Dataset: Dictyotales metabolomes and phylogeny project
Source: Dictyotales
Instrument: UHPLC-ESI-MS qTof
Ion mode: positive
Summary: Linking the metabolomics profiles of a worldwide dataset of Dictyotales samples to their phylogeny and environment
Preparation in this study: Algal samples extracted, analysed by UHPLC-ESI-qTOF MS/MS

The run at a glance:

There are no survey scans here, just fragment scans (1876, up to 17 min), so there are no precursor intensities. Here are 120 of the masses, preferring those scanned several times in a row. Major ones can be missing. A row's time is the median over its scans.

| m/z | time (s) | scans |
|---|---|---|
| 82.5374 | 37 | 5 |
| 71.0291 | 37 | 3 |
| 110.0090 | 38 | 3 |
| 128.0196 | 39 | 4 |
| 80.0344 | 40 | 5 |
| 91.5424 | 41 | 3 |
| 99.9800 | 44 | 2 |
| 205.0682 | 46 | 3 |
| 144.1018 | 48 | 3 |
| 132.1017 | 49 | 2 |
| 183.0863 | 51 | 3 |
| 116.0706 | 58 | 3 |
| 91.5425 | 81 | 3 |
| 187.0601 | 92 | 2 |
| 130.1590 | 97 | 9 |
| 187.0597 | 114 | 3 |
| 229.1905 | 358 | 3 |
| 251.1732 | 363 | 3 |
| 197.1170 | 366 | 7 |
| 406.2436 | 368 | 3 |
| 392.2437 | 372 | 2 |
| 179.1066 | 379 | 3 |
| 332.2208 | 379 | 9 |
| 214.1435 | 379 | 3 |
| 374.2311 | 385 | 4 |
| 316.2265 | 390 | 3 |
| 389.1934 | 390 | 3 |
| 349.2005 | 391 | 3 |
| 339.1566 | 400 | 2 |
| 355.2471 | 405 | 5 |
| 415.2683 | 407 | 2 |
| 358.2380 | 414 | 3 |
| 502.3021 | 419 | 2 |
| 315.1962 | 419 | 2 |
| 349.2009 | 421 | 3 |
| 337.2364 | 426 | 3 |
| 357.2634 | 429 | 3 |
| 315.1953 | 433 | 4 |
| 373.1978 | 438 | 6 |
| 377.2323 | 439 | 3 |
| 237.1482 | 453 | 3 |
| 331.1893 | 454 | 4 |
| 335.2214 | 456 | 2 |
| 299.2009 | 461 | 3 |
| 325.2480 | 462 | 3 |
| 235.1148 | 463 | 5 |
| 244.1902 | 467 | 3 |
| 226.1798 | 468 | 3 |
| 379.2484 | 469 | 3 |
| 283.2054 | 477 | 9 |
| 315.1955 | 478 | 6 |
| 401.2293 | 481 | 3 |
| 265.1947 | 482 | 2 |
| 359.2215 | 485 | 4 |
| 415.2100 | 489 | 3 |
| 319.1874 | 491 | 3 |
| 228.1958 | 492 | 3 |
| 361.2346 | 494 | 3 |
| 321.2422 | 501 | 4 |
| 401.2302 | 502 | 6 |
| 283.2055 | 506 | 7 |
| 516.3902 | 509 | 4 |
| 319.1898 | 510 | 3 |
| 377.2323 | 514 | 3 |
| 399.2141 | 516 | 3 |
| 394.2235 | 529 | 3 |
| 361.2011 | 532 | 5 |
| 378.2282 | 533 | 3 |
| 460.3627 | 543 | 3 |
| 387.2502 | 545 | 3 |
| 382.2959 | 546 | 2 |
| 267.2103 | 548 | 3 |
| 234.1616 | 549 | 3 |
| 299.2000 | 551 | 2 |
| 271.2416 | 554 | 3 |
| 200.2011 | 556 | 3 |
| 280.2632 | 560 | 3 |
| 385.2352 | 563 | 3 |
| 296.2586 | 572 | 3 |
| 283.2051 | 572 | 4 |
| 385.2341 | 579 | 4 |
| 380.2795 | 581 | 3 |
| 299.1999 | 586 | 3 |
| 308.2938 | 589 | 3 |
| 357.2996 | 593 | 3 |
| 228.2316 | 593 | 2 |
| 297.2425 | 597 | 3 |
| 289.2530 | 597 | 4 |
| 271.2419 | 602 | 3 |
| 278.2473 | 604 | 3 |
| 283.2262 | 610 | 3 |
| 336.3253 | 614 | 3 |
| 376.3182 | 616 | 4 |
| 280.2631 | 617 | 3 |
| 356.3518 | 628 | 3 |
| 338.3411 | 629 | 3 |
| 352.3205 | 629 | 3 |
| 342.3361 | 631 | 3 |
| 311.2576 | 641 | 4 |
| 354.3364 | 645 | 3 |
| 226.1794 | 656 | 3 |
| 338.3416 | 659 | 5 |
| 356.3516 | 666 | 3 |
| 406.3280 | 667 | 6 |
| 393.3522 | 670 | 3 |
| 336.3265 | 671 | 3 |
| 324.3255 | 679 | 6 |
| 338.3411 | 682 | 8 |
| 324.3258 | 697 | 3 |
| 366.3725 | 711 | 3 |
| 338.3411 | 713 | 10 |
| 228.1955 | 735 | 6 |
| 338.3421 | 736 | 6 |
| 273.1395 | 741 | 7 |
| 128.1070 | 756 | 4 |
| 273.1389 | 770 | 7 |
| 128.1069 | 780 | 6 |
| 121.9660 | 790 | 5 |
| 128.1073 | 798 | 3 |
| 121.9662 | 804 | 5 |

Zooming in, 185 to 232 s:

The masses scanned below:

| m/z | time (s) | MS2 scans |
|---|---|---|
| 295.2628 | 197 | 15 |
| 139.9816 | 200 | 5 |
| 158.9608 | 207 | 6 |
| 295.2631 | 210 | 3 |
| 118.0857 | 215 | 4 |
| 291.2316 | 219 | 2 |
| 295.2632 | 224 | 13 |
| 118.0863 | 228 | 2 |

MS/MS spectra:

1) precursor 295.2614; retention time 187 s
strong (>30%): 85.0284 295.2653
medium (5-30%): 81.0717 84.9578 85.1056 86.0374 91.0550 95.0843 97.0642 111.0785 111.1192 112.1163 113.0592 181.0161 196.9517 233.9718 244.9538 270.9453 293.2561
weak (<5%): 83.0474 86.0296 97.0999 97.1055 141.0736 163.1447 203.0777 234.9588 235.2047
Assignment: Tentative composition C19H35O2+. This scan alone may not settle the call. (p = 0.83).
Fragment ions: 85.0284 C4H5O2+ | 91.0550 C7H7+ | 97.0642 C6H9O+ (C13H26O lost) | 113.0592 C6H9O2+ (C13H26 lost) | 235.2047 C16H27O+ (C3H8O lost) | 295.2653 C19H35O2+ precursor

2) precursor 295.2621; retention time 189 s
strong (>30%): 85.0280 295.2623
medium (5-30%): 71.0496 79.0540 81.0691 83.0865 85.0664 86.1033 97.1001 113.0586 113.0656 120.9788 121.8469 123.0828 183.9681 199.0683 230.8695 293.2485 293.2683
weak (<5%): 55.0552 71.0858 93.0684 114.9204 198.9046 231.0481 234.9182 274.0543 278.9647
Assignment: Tentative composition C19H35O2+. (p = 0.84).
Ranked candidates for C19H34O2 [M+H]+: 6-methyl-2-tridecyl-2,3-dihydropyran-4-one, CCCCCCCCCCCCCC1CC(=O)C=C(C)O1 0.09 | other 0.91
Fragment ions: 71.0496 C4H7O+ | 71.0858 C5H11+ | 79.0540 C6H7+ | 81.0691 C6H9+ | 83.0865 C6H11+ | 85.0280 C4H5O2+ | 295.2623 C19H35O2+ precursor

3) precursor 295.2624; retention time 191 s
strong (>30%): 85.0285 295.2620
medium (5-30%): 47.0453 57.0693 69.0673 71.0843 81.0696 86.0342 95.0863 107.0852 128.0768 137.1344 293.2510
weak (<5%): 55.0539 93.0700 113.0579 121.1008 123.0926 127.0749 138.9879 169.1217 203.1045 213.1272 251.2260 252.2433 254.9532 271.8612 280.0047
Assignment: C19H35O2+; most likely C19H34O2 as [M+H]+. No structure assigned. (p = 0.76).
Fragment ions: 55.0539 C4H7+ | 57.0693 C4H9+ | 81.0696 C6H9+ | 85.0285 C4H5O2+ | 93.0700 C7H9+ | 95.0863 C7H11+ | 107.0852 C8H11+ (C11H24O2 lost) | 295.2620 C19H35O2+ precursor

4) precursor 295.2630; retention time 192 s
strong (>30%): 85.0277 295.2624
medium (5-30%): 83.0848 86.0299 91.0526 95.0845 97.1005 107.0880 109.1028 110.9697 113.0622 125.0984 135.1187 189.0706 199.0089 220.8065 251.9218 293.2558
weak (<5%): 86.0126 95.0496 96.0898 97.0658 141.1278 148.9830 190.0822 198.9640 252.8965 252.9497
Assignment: C19H35O2+; most likely C19H34O2 as [M+H]+. No structure assigned. This scan alone may not settle the call. (p = 0.71).
Fragment ions: 83.0848 C6H11+ | 85.0277 C4H5O2+ | 95.0496 C6H7O+ | 95.0845 C7H11+ | 97.1005 C7H13+ (C12H22O2 lost) | 141.1278 C9H17O+ (C10H18O lost) | 295.2624 C19H35O2+ precursor

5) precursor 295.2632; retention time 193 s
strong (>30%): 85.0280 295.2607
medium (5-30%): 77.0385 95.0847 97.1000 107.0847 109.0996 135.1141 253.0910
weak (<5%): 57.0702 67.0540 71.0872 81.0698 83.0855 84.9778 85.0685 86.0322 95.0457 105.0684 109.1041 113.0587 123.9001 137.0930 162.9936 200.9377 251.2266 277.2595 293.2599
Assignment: C19H35O2+; most likely C19H34O2 as [M+H]+. No structure assigned. This scan alone may not settle the call. (p = 0.71).
Fragment ions: 67.0540 C5H7+ | 77.0385 C6H5+ | 81.0698 C6H9+ | 85.0280 C4H5O2+ | 95.0847 C7H11+ | 107.0847 C8H11+ (C11H24O2 lost) | 113.0587 C6H9O2+ (C13H26 lost) | 295.2607 C19H35O2+ precursor

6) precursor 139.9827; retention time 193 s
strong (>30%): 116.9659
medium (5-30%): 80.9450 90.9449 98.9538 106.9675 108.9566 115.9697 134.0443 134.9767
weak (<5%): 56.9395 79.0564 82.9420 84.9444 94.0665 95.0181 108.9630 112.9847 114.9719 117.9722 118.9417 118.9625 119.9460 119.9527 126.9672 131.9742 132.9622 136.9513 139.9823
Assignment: Reads as inorganic or metal-containing ion. (p = 0.65)

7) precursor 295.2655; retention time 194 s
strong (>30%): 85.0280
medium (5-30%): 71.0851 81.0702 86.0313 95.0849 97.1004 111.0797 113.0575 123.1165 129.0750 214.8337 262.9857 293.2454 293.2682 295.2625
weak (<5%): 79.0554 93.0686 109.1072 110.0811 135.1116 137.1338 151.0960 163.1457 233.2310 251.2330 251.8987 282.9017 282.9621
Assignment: Small ions: 95.0849 C7H11+, 85.0280 C4H5O2+, 81.0702 C6H9+, 71.0851 C5H11+. No confident formula. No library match.

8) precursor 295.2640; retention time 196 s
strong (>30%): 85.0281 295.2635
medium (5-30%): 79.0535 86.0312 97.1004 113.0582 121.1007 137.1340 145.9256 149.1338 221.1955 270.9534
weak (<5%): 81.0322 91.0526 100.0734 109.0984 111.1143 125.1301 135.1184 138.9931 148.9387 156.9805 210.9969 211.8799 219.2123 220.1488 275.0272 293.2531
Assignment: Composition C19H35O2+; not identified further. This scan alone may not settle the call. (p = 0.91).
Fragment ions: 79.0535 C6H7+ | 85.0281 C4H5O2+ | 97.1004 C7H13+ (C12H22O2 lost) | 121.1007 C9H13+ (C10H22O2 lost) | 295.2635 C19H35O2+ precursor

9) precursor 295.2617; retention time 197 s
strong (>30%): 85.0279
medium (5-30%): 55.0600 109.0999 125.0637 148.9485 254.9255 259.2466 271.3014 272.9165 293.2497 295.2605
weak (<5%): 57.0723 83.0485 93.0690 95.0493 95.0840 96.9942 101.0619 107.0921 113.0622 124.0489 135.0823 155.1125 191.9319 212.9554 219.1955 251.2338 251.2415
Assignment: Tentative composition C19H35O2+. This scan alone may not settle the call. (p = 0.86).
Fragment ions: 85.0279 C4H5O2+ | 95.0493 C6H7O+ | 295.2605 C19H35O2+ precursor

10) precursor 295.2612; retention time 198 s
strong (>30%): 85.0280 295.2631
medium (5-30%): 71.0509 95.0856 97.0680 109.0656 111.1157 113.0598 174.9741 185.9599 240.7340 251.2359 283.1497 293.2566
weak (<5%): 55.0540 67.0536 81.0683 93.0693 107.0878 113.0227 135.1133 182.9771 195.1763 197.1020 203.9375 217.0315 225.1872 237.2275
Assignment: Tentative composition C19H35O2+. This scan alone may not settle the call. (p = 0.86).
Fragment ions: 55.0540 C4H7+ | 67.0536 C5H7+ | 85.0280 C4H5O2+ | 95.0856 C7H11+ | 109.0656 C7H9O+ (C12H26O lost) | 113.0598 C6H9O2+ (C13H26 lost) | 251.2359 C17H31O+ (C2H4O lost)

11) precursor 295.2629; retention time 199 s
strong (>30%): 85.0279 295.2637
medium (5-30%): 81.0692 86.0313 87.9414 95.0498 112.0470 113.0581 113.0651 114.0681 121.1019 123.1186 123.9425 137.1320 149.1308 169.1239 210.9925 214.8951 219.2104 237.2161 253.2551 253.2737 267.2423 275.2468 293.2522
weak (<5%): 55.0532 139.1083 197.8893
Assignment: Tentative composition C19H35O2+. (p = 0.88).
Fragment ions: 55.0532 C4H7+ | 81.0692 C6H9+ | 85.0279 C4H5O2+ | 95.0498 C6H7O+ | 121.1019 C9H13+ (C10H22O2 lost) | 137.1320 C10H17+ (C9H18O2 lost) | 219.2104 C16H27+ (C3H8O2 lost) | 295.2637 C19H35O2+ precursor

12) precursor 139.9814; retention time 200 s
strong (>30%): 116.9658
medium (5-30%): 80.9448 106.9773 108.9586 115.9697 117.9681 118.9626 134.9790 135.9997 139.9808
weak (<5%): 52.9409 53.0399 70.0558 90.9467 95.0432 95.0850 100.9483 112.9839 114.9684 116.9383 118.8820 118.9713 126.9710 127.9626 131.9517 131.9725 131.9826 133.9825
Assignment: Reads as inorganic or metal-containing ion. (p = 0.80)

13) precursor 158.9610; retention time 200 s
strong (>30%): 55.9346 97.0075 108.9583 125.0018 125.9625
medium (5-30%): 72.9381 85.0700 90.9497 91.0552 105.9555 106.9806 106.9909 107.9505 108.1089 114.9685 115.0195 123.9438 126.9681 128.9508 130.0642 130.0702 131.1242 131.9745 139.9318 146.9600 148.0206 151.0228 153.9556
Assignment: Reads as inorganic or metal-containing ion. (p = 0.80)

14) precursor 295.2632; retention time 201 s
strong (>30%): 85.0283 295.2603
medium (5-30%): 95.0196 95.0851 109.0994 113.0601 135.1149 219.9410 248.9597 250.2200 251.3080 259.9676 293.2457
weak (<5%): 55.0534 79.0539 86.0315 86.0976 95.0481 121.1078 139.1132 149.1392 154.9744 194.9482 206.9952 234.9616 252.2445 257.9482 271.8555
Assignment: Tentative composition C19H35O2+. (p = 0.84).
Ranked candidates for C19H34O2 [M+H]+: 6-methyl-2-tridecyl-2,3-dihydropyran-4-one, CCCCCCCCCCCCCC1CC(=O)C=C(C)O1 0.18 | other 0.82
Fragment ions: 55.0534 C4H7+ | 79.0539 C6H7+ | 85.0283 C4H5O2+ | 95.0851 C7H11+ | 113.0601 C6H9O2+ (C13H26 lost) | 295.2603 C19H35O2+ precursor

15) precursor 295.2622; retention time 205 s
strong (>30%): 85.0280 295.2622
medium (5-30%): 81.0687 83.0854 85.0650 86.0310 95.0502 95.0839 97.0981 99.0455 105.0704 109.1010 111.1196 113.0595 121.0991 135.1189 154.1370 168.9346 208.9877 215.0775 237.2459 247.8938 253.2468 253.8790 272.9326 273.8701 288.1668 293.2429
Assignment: Composition C19H35O2+; not identified further. (p = 0.92).
Fragment ions: 83.0854 C6H11+ | 85.0280 C4H5O2+ | 85.0650 C5H9O+ | 105.0704 C8H9+ | 109.1010 C8H13+ (C11H22O2 lost) | 113.0595 C6H9O2+ (C13H26 lost) | 295.2622 C19H35O2+ precursor

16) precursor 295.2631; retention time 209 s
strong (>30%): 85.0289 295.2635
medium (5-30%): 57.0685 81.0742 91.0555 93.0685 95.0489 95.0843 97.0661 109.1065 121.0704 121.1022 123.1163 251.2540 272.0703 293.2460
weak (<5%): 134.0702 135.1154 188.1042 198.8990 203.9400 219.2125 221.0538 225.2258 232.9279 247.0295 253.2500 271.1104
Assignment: Composition C19H35O2+; not identified further. (p = 0.90).
Fragment ions: 85.0289 C4H5O2+ | 95.0489 C6H7O+ | 123.1163 C9H15+ (C10H20O2 lost) | 295.2635 C19H35O2+ precursor

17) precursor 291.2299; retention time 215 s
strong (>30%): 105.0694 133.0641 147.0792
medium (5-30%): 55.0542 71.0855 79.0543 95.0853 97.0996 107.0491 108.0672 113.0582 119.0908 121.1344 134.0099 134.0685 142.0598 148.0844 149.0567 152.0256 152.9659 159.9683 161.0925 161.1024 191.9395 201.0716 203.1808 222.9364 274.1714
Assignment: Small ions: 105.0694 C8H9+, 95.0853 C7H11+, 79.0543 C6H7+, 71.0855 C5H11+, 55.0542 C4H7+. No confident formula. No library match.

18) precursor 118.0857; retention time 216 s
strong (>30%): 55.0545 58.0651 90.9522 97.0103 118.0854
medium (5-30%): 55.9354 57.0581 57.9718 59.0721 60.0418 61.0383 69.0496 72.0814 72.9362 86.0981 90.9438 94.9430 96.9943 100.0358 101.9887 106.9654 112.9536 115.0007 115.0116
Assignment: Composition C5H12NO2+; not identified further. (p = 0.99).
Fragment ions: 55.0545 C4H7+ (CH5NO2 lost) | 58.0651 C3H8N+ (C2H4O2 lost) | 72.0814 C4H10N+ (CH2O2 lost) | 118.0854 C5H12NO2+ precursor

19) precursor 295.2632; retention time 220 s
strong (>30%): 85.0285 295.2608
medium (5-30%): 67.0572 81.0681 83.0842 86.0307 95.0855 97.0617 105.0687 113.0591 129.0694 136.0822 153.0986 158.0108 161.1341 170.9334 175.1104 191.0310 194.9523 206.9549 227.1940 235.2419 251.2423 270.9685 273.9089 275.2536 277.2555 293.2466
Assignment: Composition C19H35O2+; not identified further. (p = 0.92).
Fragment ions: 85.0285 C4H5O2+ | 95.0855 C7H11+ | 113.0591 C6H9O2+ (C13H26 lost) | 235.2419 C17H31+ (C2H4O2 lost) | 295.2608 C19H35O2+ precursor

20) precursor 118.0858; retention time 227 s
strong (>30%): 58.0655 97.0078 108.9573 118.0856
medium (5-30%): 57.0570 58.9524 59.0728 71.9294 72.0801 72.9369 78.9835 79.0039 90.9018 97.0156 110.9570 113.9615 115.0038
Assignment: Composition C5H12NO2+; not identified further.

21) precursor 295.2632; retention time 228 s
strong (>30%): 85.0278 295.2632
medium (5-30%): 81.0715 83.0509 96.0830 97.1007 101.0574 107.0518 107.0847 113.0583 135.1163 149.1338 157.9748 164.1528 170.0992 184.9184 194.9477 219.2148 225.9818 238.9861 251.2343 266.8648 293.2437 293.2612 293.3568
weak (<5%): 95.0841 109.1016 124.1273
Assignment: C19H35O2+; most likely C19H34O2 as [M+H]+. No structure assigned. (p = 0.70).
Fragment ions: 85.0278 C4H5O2+ | 97.1007 C7H13+ (C12H22O2 lost) | 107.0847 C8H11+ (C11H24O2 lost) | 109.1016 C8H13+ (C11H22O2 lost) | 135.1163 C10H15+ (C9H20O2 lost) | 295.2632 C19H35O2+ precursor

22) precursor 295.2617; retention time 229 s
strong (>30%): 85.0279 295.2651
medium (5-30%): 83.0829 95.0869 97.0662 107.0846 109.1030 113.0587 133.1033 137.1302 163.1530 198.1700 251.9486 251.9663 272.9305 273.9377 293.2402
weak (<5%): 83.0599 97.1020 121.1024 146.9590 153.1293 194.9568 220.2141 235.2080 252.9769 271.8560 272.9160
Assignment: Tentative composition C19H35O2+. This scan alone may not settle the call. (p = 0.81).
Fragment ions: 85.0279 C4H5O2+ | 97.1020 C7H13+ (C12H22O2 lost) | 107.0846 C8H11+ (C11H24O2 lost)

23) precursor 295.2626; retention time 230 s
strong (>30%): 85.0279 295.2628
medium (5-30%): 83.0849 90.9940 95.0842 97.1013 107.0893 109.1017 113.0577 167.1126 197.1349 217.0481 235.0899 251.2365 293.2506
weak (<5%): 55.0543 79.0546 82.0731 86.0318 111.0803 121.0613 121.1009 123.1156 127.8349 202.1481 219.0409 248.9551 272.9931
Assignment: Tentative composition C19H35O2+. (p = 0.83).
Fragment ions: 83.0849 C6H11+ | 85.0279 C4H5O2+ | 97.1013 C7H13+ (C12H22O2 lost) | 109.1017 C8H13+ (C11H22O2 lost) | 111.0803 C7H11O+ (C12H24O lost) | 251.2365 C17H31O+ (C2H4O lost) | 295.2628 C19H35O2+ precursor

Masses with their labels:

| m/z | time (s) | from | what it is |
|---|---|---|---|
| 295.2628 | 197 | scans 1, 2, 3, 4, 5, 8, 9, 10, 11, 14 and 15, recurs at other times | probably C19H34O2 [M+H]+ (perhaps background, or a peak's tail) |
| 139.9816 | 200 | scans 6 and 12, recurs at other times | probably an inorganic or metal-containing ion (perhaps background, or a peak's tail) |
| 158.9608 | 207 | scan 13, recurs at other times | probably an inorganic or metal-containing ion (perhaps background, or a peak's tail) |
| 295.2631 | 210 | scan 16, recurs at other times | C19H35O2+ (perhaps background, or a peak's tail) |
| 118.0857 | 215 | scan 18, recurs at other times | C5H12NO2+ (perhaps background, or a peak's tail) |
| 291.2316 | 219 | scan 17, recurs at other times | unknown (perhaps background, or a peak's tail) |
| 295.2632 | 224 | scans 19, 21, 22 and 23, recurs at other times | probably C19H34O2 [M+H]+ (perhaps background, or a peak's tail) |
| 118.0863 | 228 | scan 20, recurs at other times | probably C5H12NO2+ (perhaps background, or a peak's tail) |